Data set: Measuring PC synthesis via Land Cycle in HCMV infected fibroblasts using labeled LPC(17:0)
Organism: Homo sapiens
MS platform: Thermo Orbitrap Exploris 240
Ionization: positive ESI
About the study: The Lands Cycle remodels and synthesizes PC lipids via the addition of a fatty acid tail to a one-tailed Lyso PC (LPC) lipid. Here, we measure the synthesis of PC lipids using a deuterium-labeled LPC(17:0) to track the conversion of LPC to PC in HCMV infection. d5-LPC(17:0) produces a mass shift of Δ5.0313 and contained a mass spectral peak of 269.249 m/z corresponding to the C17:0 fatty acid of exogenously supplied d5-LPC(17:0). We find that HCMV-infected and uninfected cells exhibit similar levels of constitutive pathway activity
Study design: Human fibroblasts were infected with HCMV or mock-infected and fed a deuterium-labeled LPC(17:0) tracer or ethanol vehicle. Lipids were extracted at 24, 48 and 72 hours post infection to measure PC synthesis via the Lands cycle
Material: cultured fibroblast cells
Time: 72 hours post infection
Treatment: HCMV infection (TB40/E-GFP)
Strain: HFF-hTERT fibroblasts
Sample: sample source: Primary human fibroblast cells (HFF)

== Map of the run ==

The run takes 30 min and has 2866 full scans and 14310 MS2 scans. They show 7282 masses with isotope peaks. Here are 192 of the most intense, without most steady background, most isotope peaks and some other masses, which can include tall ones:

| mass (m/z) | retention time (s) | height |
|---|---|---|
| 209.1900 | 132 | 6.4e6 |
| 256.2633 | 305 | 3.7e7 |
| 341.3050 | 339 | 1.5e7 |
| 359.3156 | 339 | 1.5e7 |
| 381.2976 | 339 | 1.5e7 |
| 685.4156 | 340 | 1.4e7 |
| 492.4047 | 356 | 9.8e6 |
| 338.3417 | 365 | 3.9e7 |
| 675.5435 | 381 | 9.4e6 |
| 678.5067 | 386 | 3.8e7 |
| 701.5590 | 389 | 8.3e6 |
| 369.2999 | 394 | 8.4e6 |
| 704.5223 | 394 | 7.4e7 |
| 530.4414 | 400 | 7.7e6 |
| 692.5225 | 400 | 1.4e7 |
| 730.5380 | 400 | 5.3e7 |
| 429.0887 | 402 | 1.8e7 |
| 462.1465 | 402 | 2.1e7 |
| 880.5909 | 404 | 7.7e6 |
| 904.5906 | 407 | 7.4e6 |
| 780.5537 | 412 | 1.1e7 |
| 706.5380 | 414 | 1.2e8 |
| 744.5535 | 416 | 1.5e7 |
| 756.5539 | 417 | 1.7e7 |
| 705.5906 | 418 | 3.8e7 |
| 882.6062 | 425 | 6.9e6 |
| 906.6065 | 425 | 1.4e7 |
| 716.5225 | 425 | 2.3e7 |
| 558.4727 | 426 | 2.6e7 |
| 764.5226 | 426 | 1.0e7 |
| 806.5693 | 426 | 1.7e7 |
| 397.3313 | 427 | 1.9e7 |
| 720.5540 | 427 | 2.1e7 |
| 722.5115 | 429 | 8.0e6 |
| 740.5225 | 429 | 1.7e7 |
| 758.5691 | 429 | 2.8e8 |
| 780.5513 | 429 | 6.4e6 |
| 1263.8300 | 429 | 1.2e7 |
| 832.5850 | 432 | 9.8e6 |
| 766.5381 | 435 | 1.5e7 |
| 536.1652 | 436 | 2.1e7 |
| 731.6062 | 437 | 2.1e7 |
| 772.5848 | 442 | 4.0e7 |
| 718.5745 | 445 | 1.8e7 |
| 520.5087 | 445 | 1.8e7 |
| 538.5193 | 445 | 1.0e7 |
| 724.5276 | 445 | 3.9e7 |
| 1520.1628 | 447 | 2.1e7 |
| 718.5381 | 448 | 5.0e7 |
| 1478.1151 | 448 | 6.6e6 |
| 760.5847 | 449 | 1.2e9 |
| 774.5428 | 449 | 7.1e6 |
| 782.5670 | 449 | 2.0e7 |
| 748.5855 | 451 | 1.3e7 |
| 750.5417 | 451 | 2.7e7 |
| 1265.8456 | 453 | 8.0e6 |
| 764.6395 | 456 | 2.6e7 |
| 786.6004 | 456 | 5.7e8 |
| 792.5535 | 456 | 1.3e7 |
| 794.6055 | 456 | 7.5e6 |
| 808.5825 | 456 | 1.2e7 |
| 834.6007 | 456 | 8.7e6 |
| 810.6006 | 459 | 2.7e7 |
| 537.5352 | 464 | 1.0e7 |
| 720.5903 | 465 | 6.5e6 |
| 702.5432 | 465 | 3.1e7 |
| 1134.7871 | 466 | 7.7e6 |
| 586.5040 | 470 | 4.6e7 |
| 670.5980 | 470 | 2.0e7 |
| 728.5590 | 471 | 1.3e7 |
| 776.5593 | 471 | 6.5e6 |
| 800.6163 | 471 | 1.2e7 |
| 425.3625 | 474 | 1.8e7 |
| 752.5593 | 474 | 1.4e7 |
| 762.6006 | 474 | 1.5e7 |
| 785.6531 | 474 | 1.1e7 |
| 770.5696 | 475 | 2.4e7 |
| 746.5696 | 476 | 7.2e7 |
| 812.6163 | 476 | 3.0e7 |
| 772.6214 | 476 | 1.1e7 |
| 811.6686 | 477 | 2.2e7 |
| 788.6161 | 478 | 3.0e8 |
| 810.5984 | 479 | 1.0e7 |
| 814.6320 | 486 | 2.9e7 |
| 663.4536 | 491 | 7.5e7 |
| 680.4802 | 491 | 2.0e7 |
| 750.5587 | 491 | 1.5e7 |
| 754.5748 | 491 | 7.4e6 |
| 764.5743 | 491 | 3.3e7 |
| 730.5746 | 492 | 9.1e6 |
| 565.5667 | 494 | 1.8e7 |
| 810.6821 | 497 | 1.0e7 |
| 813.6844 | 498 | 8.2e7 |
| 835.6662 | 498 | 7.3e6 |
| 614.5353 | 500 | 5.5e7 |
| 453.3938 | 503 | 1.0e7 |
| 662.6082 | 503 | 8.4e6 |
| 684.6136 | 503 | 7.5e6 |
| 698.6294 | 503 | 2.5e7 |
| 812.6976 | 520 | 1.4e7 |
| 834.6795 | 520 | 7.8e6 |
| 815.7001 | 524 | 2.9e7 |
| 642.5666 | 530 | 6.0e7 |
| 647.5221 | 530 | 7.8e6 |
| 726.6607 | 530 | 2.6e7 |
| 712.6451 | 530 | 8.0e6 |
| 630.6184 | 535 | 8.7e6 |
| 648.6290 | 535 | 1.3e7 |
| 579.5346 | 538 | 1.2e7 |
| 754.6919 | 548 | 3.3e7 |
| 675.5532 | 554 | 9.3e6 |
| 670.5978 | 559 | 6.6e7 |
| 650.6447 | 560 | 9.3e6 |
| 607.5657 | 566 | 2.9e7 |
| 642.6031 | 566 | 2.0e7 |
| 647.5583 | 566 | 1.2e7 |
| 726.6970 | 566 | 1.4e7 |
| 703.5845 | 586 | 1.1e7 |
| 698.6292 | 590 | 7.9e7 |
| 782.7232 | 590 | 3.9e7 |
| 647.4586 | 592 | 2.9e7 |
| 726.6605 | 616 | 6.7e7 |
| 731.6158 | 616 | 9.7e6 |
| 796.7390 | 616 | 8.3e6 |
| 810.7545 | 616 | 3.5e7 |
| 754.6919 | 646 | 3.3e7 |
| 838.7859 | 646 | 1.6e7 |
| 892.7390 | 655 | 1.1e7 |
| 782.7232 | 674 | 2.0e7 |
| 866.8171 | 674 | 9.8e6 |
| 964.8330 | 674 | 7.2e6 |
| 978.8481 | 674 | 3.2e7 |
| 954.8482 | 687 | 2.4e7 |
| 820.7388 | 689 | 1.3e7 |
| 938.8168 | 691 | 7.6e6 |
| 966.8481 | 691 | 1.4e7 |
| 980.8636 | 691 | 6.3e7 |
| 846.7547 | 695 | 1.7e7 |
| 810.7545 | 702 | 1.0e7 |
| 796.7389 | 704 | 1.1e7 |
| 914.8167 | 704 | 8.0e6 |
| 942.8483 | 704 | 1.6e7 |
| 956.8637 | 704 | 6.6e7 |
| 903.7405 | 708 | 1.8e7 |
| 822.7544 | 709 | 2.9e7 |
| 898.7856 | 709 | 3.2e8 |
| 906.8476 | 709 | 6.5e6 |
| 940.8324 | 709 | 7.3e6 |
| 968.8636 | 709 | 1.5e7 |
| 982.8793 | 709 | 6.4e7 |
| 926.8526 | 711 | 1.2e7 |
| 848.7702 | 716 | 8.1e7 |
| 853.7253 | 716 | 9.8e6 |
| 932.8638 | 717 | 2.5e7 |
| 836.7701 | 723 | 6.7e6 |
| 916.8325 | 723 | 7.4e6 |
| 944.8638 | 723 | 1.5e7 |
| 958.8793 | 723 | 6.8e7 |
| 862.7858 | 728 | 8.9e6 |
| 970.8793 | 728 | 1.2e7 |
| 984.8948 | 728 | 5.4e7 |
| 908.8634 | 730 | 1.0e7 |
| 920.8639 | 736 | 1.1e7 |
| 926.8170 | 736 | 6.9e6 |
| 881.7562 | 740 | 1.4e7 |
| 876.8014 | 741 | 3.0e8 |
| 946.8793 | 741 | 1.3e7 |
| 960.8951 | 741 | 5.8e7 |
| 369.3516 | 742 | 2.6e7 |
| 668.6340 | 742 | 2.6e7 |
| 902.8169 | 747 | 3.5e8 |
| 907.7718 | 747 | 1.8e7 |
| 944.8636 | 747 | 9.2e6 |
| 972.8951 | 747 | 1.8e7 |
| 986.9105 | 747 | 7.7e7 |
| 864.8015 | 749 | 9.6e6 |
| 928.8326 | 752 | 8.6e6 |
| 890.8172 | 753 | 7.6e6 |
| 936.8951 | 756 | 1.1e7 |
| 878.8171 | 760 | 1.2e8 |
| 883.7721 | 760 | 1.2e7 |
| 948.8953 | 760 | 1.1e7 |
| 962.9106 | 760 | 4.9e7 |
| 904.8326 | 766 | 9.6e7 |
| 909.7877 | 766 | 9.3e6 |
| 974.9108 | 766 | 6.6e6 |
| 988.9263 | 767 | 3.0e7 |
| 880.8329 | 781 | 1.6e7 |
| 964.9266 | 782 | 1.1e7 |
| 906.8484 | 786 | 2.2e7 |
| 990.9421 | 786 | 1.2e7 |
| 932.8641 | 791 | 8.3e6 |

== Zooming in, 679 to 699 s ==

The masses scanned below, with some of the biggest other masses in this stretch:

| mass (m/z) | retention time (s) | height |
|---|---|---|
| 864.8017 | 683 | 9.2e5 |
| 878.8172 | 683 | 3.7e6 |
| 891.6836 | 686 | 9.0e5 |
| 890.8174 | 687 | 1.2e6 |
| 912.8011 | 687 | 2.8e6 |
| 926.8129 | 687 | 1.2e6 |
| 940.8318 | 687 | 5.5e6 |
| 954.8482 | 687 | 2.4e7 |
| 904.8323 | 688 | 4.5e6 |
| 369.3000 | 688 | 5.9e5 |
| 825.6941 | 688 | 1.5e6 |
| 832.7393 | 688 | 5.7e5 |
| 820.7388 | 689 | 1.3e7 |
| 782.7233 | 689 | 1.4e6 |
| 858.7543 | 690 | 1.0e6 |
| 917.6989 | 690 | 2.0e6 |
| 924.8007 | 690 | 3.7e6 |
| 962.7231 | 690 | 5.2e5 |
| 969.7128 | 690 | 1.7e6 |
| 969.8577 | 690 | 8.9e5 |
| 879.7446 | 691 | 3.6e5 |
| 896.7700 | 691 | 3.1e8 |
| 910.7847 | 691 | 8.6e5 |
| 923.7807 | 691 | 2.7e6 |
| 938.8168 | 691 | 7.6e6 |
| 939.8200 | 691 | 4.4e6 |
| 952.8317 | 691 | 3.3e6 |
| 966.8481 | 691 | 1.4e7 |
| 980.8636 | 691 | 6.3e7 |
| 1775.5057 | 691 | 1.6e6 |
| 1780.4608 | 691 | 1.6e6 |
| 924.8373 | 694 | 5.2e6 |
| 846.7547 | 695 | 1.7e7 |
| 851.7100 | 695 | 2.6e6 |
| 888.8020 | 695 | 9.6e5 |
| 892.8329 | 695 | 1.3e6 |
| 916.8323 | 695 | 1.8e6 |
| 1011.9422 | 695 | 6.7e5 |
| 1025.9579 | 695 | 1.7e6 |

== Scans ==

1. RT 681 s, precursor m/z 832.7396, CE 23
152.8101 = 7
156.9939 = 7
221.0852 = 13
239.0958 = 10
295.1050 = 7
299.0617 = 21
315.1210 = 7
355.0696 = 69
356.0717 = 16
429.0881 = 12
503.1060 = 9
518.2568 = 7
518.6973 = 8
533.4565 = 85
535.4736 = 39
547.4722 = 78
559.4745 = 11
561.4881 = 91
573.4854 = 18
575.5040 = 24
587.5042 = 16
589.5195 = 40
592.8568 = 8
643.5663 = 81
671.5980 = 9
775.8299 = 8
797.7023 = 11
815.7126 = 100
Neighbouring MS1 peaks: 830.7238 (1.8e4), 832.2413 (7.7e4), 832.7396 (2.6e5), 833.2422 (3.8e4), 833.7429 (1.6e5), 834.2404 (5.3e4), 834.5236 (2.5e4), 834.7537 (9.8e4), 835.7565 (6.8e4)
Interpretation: triacylglycerol; TG 49:3; C52H94O6; [M+NH4]+.
Peak formulas, by exact mass: 533.4565 = C34H61O4+ | 547.4722 = C35H63O4+ | 561.4881 = C36H65O4+ | 575.5040 = C37H67O4+ | 587.5042 = C38H67O4+ | 589.5195 = C38H69O4+ | 643.5663 = C42H75O4+ loss of C10H23NO2 | 671.5980 = C44H79O4+ loss of C8H19NO2 | 797.7023 = C52H93O5+ loss of H2O + NH3 | 815.7126 = C52H95O6+ loss of NH3

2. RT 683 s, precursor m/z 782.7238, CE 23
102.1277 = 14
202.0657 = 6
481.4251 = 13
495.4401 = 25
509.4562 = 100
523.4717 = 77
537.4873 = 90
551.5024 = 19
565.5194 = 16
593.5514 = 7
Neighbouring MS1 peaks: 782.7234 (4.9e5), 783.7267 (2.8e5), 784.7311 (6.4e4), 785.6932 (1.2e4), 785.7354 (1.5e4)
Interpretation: The ion is C48H96NO6+.
Peak formulas, by exact mass: 481.4251 = C30H57O4+ | 495.4401 = C31H59O4+ | 509.4562 = C32H61O4+ | 523.4717 = C33H63O4+ | 537.4873 = C34H65O4+ | 551.5024 = C35H67O4+ | 565.5194 = C36H69O4+ | 593.5514 = C38H73O4+ loss of C10H23NO2

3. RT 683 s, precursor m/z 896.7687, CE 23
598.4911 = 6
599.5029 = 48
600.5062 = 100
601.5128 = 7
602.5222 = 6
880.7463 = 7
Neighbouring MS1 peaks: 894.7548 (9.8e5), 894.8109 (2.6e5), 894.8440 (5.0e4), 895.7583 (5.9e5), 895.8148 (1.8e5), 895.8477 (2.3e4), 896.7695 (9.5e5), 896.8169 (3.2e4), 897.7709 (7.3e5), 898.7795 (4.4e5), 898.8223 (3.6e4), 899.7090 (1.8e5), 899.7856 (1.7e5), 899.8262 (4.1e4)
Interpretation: [M+NH4]+ of TG 54:6, C57H98O6 (rule-based lipid annotation). Only the total of carbons and double bonds is known.
Peak formulas, by exact mass: 599.5029 = C39H67O4+

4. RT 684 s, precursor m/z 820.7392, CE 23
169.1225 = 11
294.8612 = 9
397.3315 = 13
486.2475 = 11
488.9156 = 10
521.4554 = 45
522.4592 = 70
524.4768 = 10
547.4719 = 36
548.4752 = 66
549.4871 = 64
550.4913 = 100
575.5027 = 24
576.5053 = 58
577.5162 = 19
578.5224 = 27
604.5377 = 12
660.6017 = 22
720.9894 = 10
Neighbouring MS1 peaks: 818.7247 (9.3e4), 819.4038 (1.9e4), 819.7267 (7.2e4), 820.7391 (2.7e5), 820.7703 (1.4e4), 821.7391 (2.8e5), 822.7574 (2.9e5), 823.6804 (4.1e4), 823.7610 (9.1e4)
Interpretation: Level 3: TG 48:2 | C51H94O6 | [M+NH4]+. Sum composition; the individual chains are not resolved.
Peak formulas, by exact mass: 169.1225 = C10H17O2+ | 397.3315 = C24H45O4+ | 521.4554 = C33H61O4+ | 547.4719 = C35H63O4+ | 549.4871 = C35H65O4+ | 575.5027 = C37H67O4+

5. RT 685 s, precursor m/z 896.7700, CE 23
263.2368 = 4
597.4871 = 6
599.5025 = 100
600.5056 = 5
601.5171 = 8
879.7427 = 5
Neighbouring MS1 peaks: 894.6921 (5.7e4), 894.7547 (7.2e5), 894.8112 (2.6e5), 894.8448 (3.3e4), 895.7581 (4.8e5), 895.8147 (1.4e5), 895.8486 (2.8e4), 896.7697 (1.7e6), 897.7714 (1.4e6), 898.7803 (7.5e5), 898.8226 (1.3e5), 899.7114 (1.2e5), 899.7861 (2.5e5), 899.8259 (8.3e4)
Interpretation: Lipid: TG 54:6 (C57H98O6, [M+NH4]+).
Peak formulas, by exact mass: 263.2368 = C18H31O+ | 597.4871 = C39H65O4+ | 599.5025 = C39H67O4+ | 601.5171 = C39H69O4+ | 879.7427 = C57H99O6+ loss of NH3

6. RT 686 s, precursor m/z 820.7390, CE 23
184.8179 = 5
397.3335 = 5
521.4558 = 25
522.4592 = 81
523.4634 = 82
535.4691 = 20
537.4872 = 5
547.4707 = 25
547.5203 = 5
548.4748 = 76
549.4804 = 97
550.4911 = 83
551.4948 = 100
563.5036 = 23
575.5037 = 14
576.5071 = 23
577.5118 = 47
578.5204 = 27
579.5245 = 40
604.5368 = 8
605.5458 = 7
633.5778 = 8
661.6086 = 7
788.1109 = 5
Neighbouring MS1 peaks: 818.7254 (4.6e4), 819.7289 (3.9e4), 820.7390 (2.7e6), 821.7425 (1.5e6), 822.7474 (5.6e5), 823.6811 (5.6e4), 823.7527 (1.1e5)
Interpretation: [M+NH4]+ of TG 48:2, C51H94O6 (rule-based lipid annotation).
Peak formulas, by exact mass: 521.4558 = C33H61O4+ | 537.4872 = C34H65O4+ | 547.4707 = C35H63O4+ | 563.5036 = C36H67O4+ | 575.5037 = C37H67O4+

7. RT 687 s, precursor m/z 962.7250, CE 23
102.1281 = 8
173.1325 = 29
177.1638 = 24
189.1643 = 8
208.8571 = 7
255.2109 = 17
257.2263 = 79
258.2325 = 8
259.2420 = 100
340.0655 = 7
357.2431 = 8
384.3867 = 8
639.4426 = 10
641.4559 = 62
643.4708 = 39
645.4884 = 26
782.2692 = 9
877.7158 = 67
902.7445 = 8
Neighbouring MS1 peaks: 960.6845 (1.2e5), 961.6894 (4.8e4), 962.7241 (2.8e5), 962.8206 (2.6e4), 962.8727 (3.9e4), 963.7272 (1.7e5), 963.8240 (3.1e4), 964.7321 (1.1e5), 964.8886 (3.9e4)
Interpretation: Formula: undetermined. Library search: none.

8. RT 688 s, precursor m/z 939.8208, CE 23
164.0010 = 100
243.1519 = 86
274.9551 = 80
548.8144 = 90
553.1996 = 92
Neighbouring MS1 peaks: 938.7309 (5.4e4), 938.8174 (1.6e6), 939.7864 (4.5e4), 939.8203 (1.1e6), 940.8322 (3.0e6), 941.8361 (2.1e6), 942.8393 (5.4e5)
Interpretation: Best ion formula, uncertain: C60H108NO6+. What was isolated is the M+1 isotope of that ion.

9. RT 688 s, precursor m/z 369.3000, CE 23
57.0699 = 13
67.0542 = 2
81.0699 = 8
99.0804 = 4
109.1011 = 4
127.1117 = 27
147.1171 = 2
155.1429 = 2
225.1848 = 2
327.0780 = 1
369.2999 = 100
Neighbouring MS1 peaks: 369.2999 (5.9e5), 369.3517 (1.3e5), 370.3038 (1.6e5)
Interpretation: The ion is C22H41O4+. Possibly formed in the source.
Peak formulas, by exact mass: 57.0699 = C4H9+ | 67.0542 = C5H7+ | 81.0699 = C6H9+ | 99.0804 = C6H11O+ | 109.1011 = C8H13+ | 127.1117 = C8H15O+ | 147.1171 = C11H15+ | 155.1429 = C10H19O+ | 225.1848 = C14H25O2+ loss of C8H16O2 | 369.2999 = C22H41O4+ (precursor)

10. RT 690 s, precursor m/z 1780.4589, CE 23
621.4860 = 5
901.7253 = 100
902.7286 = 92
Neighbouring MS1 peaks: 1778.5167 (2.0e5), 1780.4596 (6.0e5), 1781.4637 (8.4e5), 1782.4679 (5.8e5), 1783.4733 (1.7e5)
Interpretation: Appears at about the same time as scan 3, and together they fit one molecule, C57H98O6, as [M+NH4]+ there and [2M+Na]+ here. So this ion is probably C114H196NaO12+.

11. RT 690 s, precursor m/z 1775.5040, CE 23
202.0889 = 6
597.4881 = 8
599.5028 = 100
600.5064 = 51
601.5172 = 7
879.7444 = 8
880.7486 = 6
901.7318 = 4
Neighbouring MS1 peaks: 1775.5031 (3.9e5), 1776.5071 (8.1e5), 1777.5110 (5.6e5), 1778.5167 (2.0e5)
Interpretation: Elutes with scan 3, and together they fit one molecule, C57H98O6, as [M+NH4]+ there and [2M+NH4]+ here. The ion is then C114H200NO12+.

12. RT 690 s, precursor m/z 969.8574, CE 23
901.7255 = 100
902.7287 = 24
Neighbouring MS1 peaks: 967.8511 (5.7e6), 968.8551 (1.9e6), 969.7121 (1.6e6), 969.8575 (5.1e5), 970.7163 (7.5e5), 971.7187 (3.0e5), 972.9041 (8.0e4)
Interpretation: Best ion formula, uncertain: C61H113N2O6+. This ion alone may not settle the call. Some main peaks are unassigned, so the spectrum may be mixed. The spectrum may be mixed.

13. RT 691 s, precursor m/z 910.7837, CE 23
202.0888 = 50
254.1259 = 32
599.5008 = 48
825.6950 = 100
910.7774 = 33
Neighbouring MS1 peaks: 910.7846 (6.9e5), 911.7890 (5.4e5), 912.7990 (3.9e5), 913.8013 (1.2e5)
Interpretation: Best ion formula, uncertain: C56H105NNaO6+. This ion alone may not settle the call.
Peak formulas, by exact mass: 599.5008 = C37H68NaO4+ | 825.6950 = C51H94NaO6+ loss of C5H11N | 910.7774 = C56H105NNaO6+ (precursor)

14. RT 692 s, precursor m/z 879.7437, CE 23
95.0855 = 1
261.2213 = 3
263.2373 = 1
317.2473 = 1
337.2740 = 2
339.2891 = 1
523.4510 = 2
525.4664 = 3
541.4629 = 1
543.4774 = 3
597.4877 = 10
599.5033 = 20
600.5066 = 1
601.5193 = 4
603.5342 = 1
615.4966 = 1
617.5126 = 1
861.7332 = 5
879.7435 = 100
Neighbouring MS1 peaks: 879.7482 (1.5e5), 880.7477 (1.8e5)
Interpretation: Appears at about the same time as scan 3, and the two masses fit one molecule, C57H98O6, as [M+NH4]+ there and [M+H]+ here. So this ion is probably C57H99O6+.
Peak formulas, by exact mass: 95.0855 = C7H11+ | 261.2213 = C18H29O+ | 263.2373 = C18H31O+ | 317.2473 = C21H33O2+ | 337.2740 = C21H37O3+ | 339.2891 = C21H39O3+ | 523.4510 = C36H59O2+ | 525.4664 = C36H61O2+ | 543.4774 = C36H63O3+ | 597.4877 = C39H65O4+ | 599.5033 = C39H67O4+ | 601.5193 = C39H69O4+ | 603.5342 = C39H71O4+ | 615.4966 = C39H67O5+ | 617.5126 = C39H69O5+ | 861.7332 = C57H97O5+ loss of H2O | 879.7435 = C57H99O6+ (precursor)

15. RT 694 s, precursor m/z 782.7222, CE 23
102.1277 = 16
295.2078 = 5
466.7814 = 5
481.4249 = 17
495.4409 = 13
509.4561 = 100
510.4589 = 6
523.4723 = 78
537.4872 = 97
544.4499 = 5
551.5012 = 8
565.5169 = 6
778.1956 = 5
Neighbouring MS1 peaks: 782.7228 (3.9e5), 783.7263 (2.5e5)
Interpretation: The ion is C48H96NO6+.
Peak formulas, by exact mass: 481.4249 = C30H57O4+ | 495.4409 = C31H59O4+ | 509.4561 = C32H61O4+ | 523.4723 = C33H63O4+ | 537.4872 = C34H65O4+

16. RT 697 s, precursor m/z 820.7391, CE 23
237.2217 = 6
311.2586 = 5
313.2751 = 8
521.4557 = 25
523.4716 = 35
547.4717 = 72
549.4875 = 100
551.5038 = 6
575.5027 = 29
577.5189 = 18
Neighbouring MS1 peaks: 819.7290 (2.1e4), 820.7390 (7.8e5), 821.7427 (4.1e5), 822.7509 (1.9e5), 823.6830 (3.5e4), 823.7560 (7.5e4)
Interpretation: Lipid: TG 48:2 (C51H94O6, [M+NH4]+).
Peak formulas, by exact mass: 237.2217 = C16H29O+ | 311.2586 = C19H35O3+ | 521.4557 = C33H61O4+ | 523.4716 = C33H63O4+ | 547.4717 = C35H63O4+ | 549.4875 = C35H65O4+ | 551.5038 = C35H67O4+ | 575.5027 = C37H67O4+ | 577.5189 = C37H69O4+

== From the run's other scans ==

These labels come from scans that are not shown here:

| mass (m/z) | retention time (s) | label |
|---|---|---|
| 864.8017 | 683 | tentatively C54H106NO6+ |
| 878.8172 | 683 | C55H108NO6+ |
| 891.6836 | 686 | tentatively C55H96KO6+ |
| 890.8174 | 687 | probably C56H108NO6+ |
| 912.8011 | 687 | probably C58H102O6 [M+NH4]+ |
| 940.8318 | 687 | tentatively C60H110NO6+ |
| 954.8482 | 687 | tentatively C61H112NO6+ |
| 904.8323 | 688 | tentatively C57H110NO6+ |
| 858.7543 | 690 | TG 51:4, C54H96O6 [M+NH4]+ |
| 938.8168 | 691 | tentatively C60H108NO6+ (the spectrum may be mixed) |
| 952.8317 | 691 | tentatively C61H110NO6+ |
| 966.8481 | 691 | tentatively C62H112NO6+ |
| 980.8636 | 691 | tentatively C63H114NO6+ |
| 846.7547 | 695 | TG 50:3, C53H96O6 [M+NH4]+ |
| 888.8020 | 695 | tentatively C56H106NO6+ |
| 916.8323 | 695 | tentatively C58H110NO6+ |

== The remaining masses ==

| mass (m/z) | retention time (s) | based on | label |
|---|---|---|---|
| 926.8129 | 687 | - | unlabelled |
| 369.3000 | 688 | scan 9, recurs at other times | C22H41O4+ (perhaps background, or a peak's tail) |
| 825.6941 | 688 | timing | probably [M+Na]+ of the molecule that gives 820.7388 (TG 48:2) |
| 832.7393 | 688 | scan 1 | TG 49:3, C52H94O6 [M+NH4]+ |
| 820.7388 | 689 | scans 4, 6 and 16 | TG 48:2, C51H94O6 [M+NH4]+ |
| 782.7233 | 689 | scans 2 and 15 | C48H96NO6+ |
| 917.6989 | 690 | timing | probably [M+K]+ of the molecule that gives 896.7700 (TG 54:6) |
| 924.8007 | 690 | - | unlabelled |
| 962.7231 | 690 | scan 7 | unlabelled |
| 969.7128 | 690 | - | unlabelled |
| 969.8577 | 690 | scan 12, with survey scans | probably an isotope peak of 966.8481, and not the ion that its scan alone suggests |
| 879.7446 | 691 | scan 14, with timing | probably [M+H]+ of the molecule that gives 896.7700 (TG 54:6) |
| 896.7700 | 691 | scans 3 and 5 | TG 54:6, C57H98O6 [M+NH4]+ |
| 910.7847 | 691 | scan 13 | tentatively C56H105NNaO6+ |
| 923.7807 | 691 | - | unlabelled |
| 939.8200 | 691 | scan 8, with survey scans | probably an isotope peak of 938.8168 |
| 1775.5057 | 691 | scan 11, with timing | probably [2M+NH4]+ of the molecule that gives 896.7700 (TG 54:6) |
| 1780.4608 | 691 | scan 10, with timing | probably [2M+Na]+ of the molecule that gives 896.7700 (TG 54:6) |
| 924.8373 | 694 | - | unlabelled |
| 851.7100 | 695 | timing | probably [M+Na]+ of the molecule that gives 846.7547 (TG 50:3) |
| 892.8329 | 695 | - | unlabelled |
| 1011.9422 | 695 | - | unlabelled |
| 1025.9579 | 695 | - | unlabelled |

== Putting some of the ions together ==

- At 689 s, 2 masses probably come from one molecule, TG 48:2 (C51H94O6): 820.7388 [M+NH4]+ and 825.6941 [M+Na]+.
- At 691 s, 5 masses probably come from one molecule, TG 54:6 (C57H98O6): 896.7700 [M+NH4]+, 879.7446 [M+H]+, 917.6989 [M+K]+, 1780.4608 [2M+Na]+ and 1775.5057 [2M+NH4]+.
- At 695 s, 2 masses probably come from one molecule, TG 50:3 (C53H96O6): 846.7547 [M+NH4]+ and 851.7100 [M+Na]+.